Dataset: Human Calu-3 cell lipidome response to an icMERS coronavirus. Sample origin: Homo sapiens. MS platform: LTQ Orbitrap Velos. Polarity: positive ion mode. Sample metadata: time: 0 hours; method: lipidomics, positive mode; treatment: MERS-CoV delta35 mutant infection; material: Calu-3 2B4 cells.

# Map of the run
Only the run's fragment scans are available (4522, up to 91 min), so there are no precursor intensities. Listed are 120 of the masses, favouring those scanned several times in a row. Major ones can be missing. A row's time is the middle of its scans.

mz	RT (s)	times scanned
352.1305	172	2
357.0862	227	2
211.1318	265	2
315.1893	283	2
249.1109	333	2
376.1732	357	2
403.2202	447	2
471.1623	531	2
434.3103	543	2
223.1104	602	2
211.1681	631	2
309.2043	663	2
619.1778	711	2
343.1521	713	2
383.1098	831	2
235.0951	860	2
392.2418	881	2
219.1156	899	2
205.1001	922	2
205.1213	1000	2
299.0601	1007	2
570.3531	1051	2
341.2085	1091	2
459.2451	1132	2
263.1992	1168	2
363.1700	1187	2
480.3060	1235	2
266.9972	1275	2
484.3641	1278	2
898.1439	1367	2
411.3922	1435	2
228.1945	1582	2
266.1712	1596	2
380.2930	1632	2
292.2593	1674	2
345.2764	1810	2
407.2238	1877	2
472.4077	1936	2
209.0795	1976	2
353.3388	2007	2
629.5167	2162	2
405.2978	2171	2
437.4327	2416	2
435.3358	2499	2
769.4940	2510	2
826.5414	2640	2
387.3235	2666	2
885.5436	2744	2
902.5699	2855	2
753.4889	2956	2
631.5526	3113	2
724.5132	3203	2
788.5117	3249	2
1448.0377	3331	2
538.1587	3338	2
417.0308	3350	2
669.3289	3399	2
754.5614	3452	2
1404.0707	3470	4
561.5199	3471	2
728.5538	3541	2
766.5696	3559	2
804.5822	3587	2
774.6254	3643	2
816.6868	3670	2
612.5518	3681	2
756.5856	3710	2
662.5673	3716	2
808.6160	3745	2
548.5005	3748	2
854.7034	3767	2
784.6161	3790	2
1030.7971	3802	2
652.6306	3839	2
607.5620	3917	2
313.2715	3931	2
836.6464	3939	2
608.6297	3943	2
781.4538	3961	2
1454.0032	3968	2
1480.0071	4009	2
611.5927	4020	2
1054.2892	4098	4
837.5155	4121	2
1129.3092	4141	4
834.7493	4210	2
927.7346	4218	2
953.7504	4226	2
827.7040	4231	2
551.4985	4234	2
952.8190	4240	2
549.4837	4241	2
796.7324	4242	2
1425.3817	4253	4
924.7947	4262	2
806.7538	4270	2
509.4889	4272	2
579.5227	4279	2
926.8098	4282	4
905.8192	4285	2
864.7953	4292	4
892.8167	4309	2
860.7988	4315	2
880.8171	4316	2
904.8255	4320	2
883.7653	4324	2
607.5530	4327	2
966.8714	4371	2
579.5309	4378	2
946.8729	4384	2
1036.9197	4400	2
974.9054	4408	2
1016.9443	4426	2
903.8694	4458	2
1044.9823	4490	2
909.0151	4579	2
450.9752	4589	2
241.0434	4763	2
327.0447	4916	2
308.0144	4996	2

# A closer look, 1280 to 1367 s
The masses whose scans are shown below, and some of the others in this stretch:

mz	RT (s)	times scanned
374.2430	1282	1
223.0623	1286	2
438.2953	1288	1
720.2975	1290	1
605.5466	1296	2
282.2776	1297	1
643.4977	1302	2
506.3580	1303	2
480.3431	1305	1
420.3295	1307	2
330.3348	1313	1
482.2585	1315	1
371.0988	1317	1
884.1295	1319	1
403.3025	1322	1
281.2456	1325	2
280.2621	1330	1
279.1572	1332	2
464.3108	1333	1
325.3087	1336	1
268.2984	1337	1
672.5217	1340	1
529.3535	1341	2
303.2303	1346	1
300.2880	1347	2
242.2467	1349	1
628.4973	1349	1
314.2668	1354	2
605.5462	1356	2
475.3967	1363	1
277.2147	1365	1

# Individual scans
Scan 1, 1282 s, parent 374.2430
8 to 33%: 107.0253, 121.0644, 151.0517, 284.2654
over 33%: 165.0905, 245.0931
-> Ion C20H37ClNO3+, likely [M+NH4]+ of C20H33ClO3; structure open.
Annotated peaks:
245.0931 = C12H18ClO3+ (loss of C8H19N)
165.0905 = C10H13O2+
151.0517 = C6H12ClO2+
121.0644 = C8H9O+
107.0253 = C4H8ClO+
Structure candidates for C20H33ClO3 [M+NH4]+, most likely first:
CC(C)(C)CC(C)(C)c1ccc(OCCOCCOCCCl)cc1 (0.25)
none of these (0.75)

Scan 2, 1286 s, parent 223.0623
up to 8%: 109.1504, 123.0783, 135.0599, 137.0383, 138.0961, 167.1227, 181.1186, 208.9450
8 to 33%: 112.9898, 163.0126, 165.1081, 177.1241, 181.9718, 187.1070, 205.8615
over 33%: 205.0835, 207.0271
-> Reads as siloxane background ion. A better scan would help confirm this.

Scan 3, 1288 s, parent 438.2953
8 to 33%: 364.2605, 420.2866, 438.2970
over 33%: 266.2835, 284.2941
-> [M+H]+ of LPE O-16:1, C21H44NO6P; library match, given at the level the spectrum supports. Belongs to ether lysophosphatidylethanolamine.
Annotated peaks:
438.2970 = C21H45NO6P+ precursor
420.2866 = C21H43NO5P+ (loss of H2O)
364.2605 = C18H39NO4P+ (loss of C3H6O2)
284.2941 = C18H38NO+ (loss of C3H7O5P)
266.2835 = C18H36N+ (loss of C3H9O6P)

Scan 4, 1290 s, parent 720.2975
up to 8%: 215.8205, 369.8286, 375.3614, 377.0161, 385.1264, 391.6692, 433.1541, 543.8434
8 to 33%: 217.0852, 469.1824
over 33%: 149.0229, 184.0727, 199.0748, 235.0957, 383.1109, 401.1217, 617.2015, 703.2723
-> Precursor loses NH3 to 703.2723. Ranked ion formulas (unconfirmed): C39H46NO12+ 0.69. Top candidate: [M+NH4]+ of C39H42O12. If C39H46NO12+: assigned ions: 703.2723 C39H43O12+, 617.2015 C34H33O11+, 469.1824 C26H29O8+, 401.1217 C21H21O8+, 385.1264 C21H21O7+, 383.1109 C21H19O7+, 235.0957 C13H15O4+, 217.0852 C13H13O3+, 199.0748 C13H11O2+, 149.0229 C8H5O3+. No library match.

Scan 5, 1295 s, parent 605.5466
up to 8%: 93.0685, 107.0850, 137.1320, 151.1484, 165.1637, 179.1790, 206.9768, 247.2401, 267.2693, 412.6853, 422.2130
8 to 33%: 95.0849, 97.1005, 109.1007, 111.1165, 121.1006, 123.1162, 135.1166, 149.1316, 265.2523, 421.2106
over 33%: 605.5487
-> Ion C39H73O4+, likely [M+H-H2O]+ of C39H74O5; structure open. Class: Glycerolipids.
Annotated peaks:
605.5487 = C39H73O4+ precursor
265.2523 = C18H33O+
247.2401 = C18H31+
179.1790 = C13H23+
165.1637 = C12H21+
151.1484 = C11H19+
149.1316 = C11H17+
137.1320 = C10H17+
135.1166 = C10H15+
123.1162 = C9H15+
121.1006 = C9H13+
111.1165 = C8H15+
109.1007 = C8H13+
107.0850 = C8H11+
97.1005 = C7H13+
95.0849 = C7H11+

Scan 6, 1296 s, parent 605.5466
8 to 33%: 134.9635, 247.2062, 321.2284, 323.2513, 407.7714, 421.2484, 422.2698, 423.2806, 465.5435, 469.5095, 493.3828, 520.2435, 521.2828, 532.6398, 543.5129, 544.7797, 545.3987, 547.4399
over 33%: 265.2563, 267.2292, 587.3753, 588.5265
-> Tentative composition C39H73O4+.

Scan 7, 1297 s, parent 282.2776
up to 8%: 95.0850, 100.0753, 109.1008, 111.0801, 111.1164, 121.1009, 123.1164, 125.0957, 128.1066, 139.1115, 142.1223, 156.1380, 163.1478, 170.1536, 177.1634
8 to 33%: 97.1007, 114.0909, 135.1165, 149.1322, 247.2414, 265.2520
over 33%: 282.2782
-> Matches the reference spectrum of FA 18:1 amide: C18H35NO, ion [M+H]+. Class: fatty acid amide.
Annotated peaks:
282.2782 = C18H36NO+ precursor
265.2520 = C18H33O+ (loss of NH3)
247.2414 = C18H31+ (loss of H2O + NH3)
170.1536 = C10H20NO+ (loss of C8H16)
156.1380 = C9H18NO+ (loss of C9H18)
149.1322 = C11H17+
142.1223 = C8H16NO+ (loss of C10H20)
139.1115 = C9H15O+ (loss of C9H21N)
135.1165 = C10H15+
128.1066 = C7H14NO+ (loss of C11H22)
125.0957 = C8H13O+ (loss of C10H23N)
123.1164 = C9H15+ (loss of C9H21NO)
121.1009 = C9H13+
114.0909 = C6H12NO+ (loss of C12H24)
111.1164 = C8H15+ (loss of C10H21NO)
111.0801 = C7H11O+ (loss of C11H25N)
109.1008 = C8H13+ (loss of C10H23NO)
100.0753 = C5H10NO+ (loss of C13H26)
97.1007 = C7H13+ (loss of C11H23NO)
95.0850 = C7H11+ (loss of C11H25NO)

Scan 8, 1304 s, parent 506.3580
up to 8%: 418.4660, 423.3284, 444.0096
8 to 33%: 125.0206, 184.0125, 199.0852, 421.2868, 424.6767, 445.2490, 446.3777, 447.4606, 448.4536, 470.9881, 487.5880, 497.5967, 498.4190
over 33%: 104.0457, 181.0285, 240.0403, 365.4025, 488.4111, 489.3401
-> Ion formula C26H53NO6P+; adduct and structure open. A better scan would help confirm this.

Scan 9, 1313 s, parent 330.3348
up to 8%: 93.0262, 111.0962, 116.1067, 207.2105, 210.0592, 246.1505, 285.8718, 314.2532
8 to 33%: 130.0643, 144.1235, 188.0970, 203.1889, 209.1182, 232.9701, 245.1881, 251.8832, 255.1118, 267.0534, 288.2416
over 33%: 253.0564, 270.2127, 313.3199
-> Tentative composition C20H44NO2+.

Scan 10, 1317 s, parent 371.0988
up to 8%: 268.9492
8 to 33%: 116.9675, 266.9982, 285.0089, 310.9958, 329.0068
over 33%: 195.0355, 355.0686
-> Reads as siloxane background ion.

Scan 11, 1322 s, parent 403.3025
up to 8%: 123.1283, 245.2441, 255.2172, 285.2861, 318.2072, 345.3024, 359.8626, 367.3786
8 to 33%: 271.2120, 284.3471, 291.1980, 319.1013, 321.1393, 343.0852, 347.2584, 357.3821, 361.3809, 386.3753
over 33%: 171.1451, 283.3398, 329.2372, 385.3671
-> Tentative composition C22H43O6+. A better scan would help confirm this. Much of the strong signal is not assigned to this ion.

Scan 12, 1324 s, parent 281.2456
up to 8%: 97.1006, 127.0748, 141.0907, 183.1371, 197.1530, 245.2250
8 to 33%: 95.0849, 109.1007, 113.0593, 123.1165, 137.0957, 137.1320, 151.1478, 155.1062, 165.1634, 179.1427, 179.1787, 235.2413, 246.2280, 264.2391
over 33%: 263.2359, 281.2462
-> Ion formula C18H33O2+; adduct and structure open.
Annotated peaks:
281.2462 = C18H33O2+ precursor
263.2359 = C18H31O+ (loss of H2O)
245.2250 = C18H29+ (loss of 2 H2O)
235.2413 = C17H31+ (loss of CH2O2)
197.1530 = C12H21O2+ (loss of C6H12)
183.1371 = C11H19O2+ (loss of C7H14)
179.1787 = C13H23+ (loss of C5H10O2)
179.1427 = C12H19O+ (loss of C6H14O)
165.1634 = C12H21+ (loss of C6H12O2)
155.1062 = C9H15O2+ (loss of C9H18)
151.1478 = C11H19+ (loss of C7H14O2)
141.0907 = C8H13O2+ (loss of C10H20)
137.1320 = C10H17+ (loss of C8H16O2)
137.0957 = C9H13O+ (loss of C9H20O)
127.0748 = C7H11O2+ (loss of C11H22)
123.1165 = C9H15+ (loss of C9H18O2)
113.0593 = C6H9O2+ (loss of C12H24)
109.1007 = C8H13+ (loss of C10H20O2)
97.1006 = C7H13+ (loss of C11H20O2)
95.0849 = C7H11+ (loss of C11H22O2)

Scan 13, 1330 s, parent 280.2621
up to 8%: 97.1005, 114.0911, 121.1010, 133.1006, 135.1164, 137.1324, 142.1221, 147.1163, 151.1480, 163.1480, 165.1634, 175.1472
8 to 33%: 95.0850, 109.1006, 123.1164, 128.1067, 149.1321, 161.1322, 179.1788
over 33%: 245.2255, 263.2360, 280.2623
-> A weak lead: FA 18:2 amide, C18H33NO, [M+H]+.
Annotated peaks:
280.2623 = C18H34NO+ precursor
263.2360 = C18H31O+ (loss of NH3)
245.2255 = C18H29+ (loss of H2O + NH3)
179.1788 = C13H23+ (loss of C5H11NO)
165.1634 = C12H21+ (loss of C6H13NO)
163.1480 = C12H19+ (loss of C6H15NO)
151.1480 = C11H19+ (loss of C7H15NO)
149.1321 = C11H17+ (loss of C7H17NO)
147.1163 = C11H15+
142.1221 = C8H16NO+ (loss of C10H18)
137.1324 = C10H17+ (loss of C8H17NO)
135.1164 = C10H15+ (loss of C8H19NO)
133.1006 = C10H13+
128.1067 = C7H14NO+ (loss of C11H20)
123.1164 = C9H15+ (loss of C9H19NO)
121.1010 = C9H13+ (loss of C9H21NO)
114.0911 = C6H12NO+ (loss of C12H22)
109.1006 = C8H13+ (loss of C10H21NO)
97.1005 = C7H13+ (loss of C11H21NO)
95.0850 = C7H11+ (loss of C11H23NO)

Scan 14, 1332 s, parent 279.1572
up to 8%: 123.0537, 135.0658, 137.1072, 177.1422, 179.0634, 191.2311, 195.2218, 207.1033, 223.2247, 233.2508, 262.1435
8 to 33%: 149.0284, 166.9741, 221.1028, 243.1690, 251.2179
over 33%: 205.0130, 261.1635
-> Ion formula C16H23O4+; adduct and structure open. A better scan would help confirm this. Much of the strong signal is not assigned to this ion.

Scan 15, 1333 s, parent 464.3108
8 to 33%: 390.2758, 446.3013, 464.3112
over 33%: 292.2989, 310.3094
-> Lipid LPE O-18:2 (C23H46NO6P, [M+H]+); chains and positions are not fixed.
Annotated peaks:
464.3112 = C23H47NO6P+ precursor
446.3013 = C23H45NO5P+ (loss of H2O)
390.2758 = C20H41NO4P+ (loss of C3H6O2)
310.3094 = C20H40NO+ (loss of C3H7O5P)
292.2989 = C20H38N+ (loss of C3H9O6P)

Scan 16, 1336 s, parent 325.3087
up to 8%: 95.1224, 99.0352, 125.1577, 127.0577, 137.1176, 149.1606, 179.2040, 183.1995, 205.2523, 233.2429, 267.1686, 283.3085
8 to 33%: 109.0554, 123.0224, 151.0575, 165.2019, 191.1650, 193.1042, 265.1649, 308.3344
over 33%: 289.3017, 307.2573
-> Tentative composition C21H41O2+. A better scan would help confirm this. Much of the strong signal is not assigned to this ion.

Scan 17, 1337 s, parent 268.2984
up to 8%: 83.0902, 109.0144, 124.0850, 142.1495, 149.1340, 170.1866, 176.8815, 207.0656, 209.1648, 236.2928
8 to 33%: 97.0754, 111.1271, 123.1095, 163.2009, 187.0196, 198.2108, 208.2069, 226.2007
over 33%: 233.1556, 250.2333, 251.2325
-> Tentative composition C18H38N+. Much of the strong signal is not assigned to this ion.

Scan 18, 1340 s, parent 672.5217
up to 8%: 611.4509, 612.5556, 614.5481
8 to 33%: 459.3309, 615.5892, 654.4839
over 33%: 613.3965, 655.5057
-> Tentative composition C34H74NO11+. A better scan would help confirm this. Much of the strong signal is not assigned to this ion.

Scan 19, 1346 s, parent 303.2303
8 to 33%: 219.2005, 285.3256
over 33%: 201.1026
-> Ion formula C20H31O2+; adduct and structure open. A better scan would help confirm this. Much of the strong signal is not assigned to this ion.

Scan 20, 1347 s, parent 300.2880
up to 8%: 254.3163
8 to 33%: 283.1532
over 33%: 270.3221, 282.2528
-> Ion formula C18H38NO2+; adduct and structure open.

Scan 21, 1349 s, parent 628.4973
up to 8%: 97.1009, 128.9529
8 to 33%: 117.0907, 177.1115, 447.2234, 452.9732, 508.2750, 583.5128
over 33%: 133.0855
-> Ion C32H70NO10+, likely [M+NH4]+ of C32H66O10; structure open. Class: Organooxygen compounds.
Annotated peaks:
177.1115 = C8H17O4+
133.0855 = C6H13O3+
117.0907 = C6H13O2+
97.1009 = C7H13+
Structure candidates for C32H66O10 [M+NH4]+, most likely first:
CCCCCCCCCCCCCCOCCOCCOCCOCCOCCOCCOCCOCCOCCO (0.50)
none of these (0.50)

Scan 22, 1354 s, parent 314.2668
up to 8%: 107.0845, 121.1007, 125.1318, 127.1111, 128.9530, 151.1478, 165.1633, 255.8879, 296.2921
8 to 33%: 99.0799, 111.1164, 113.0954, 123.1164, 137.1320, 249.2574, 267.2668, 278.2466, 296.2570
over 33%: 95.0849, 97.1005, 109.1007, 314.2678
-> Ion C18H36NO3+, likely [M+H]+ of C18H35NO3; structure open.
Annotated peaks:
314.2678 = C18H36NO3+ precursor
296.2570 = C18H34NO2+ (loss of H2O)
278.2466 = C18H32NO+ (loss of 2 H2O)
165.1633 = C12H21+ (loss of C6H15NO3)
151.1478 = C11H19+ (loss of C7H17NO3)
137.1320 = C10H17+ (loss of C8H19NO3)
127.1111 = C8H15O+ (loss of C10H21NO2)
125.1318 = C9H17+ (loss of C9H19NO3)
123.1164 = C9H15+ (loss of C9H21NO3)
121.1007 = C9H13+
113.0954 = C7H13O+
111.1164 = C8H15+
109.1007 = C8H13+
107.0845 = C8H11+
99.0799 = C6H11O+
97.1005 = C7H13+
95.0849 = C7H11+

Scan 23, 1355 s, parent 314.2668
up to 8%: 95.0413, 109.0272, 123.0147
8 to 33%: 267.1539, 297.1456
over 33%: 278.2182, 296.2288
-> Tentative composition C18H36NO3+. Much of the strong signal is not assigned to this ion.

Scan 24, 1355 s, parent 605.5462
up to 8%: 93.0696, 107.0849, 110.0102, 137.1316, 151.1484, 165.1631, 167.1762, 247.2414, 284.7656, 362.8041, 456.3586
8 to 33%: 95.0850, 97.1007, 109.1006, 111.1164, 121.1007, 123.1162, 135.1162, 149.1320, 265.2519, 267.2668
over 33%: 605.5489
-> Ion C39H73O4+, likely [M+H-H2O]+ of C39H74O5; structure open. Class: Glycerolipids.
Annotated peaks:
605.5489 = C39H73O4+ precursor
267.2668 = C18H35O+
265.2519 = C18H33O+
247.2414 = C18H31+
165.1631 = C12H21+
151.1484 = C11H19+
149.1320 = C11H17+
137.1316 = C10H17+
135.1162 = C10H15+
123.1162 = C9H15+
121.1007 = C9H13+
111.1164 = C8H15+
109.1006 = C8H13+
107.0849 = C8H11+
97.1007 = C7H13+
95.0850 = C7H11+
93.0696 = C7H9+

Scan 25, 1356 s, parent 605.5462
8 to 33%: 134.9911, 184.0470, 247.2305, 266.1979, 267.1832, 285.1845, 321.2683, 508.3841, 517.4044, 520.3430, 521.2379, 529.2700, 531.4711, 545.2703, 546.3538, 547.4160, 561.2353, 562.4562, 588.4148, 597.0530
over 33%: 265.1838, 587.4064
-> Ion formula C39H73O4+; adduct and structure open. A better scan would help confirm this.

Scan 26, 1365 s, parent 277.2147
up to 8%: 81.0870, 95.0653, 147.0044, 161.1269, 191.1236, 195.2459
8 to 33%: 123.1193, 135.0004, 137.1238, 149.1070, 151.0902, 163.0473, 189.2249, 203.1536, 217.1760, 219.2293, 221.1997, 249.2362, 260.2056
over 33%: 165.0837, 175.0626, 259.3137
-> Ion formula C18H29O2+; adduct and structure open. A better scan would help confirm this. Much of the strong signal is not assigned to this ion.

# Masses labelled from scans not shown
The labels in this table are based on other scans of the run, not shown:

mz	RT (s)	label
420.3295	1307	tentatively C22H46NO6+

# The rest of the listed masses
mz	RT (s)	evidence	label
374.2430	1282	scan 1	probably C20H33ClO3 [M+NH4]+
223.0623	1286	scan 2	probably a siloxane background ion
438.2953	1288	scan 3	putatively LPE O-16:1, C21H44NO6P [M+H]+
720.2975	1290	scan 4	unlabelled
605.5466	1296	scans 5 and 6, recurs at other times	probably C39H74O5 [M+H-H2O]+ (perhaps background, or a peak's tail)
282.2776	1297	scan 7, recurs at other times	putatively FA 18:1 amide, C18H35NO [M+H]+, usually a lab contaminant (perhaps background, or a peak's tail)
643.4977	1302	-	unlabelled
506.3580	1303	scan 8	probably C26H53NO6P+
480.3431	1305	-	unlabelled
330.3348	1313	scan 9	tentatively C20H44NO2+
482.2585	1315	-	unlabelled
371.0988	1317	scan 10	probably a siloxane background ion
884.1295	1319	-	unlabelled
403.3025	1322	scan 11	tentatively C22H43O6+ (the spectrum may be mixed)
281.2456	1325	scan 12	C18H33O2+
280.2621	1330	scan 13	tentatively FA 18:2 amide, C18H33NO [M+H]+, usually a lab contaminant
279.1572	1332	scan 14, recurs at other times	probably C16H23O4+ (the spectrum may be mixed) (perhaps background, or a peak's tail)
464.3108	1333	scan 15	LPE O-18:2, C23H46NO6P [M+H]+
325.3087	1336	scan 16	tentatively C21H41O2+ (the spectrum may be mixed)
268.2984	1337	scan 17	tentatively C18H38N+ (the spectrum may be mixed)
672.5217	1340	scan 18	tentatively C34H74NO11+ (the spectrum may be mixed)
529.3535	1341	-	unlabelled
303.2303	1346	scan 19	probably C20H31O2+ (the spectrum may be mixed)
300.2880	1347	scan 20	probably C18H38NO2+
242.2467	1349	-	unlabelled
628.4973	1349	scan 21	probably C32H66O10 [M+NH4]+
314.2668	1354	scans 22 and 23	probably C18H35NO3 [M+H]+
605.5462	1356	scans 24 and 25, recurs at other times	probably C39H74O5 [M+H-H2O]+ (perhaps background, or a peak's tail)
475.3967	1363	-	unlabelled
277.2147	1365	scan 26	probably C18H29O2+ (the spectrum may be mixed)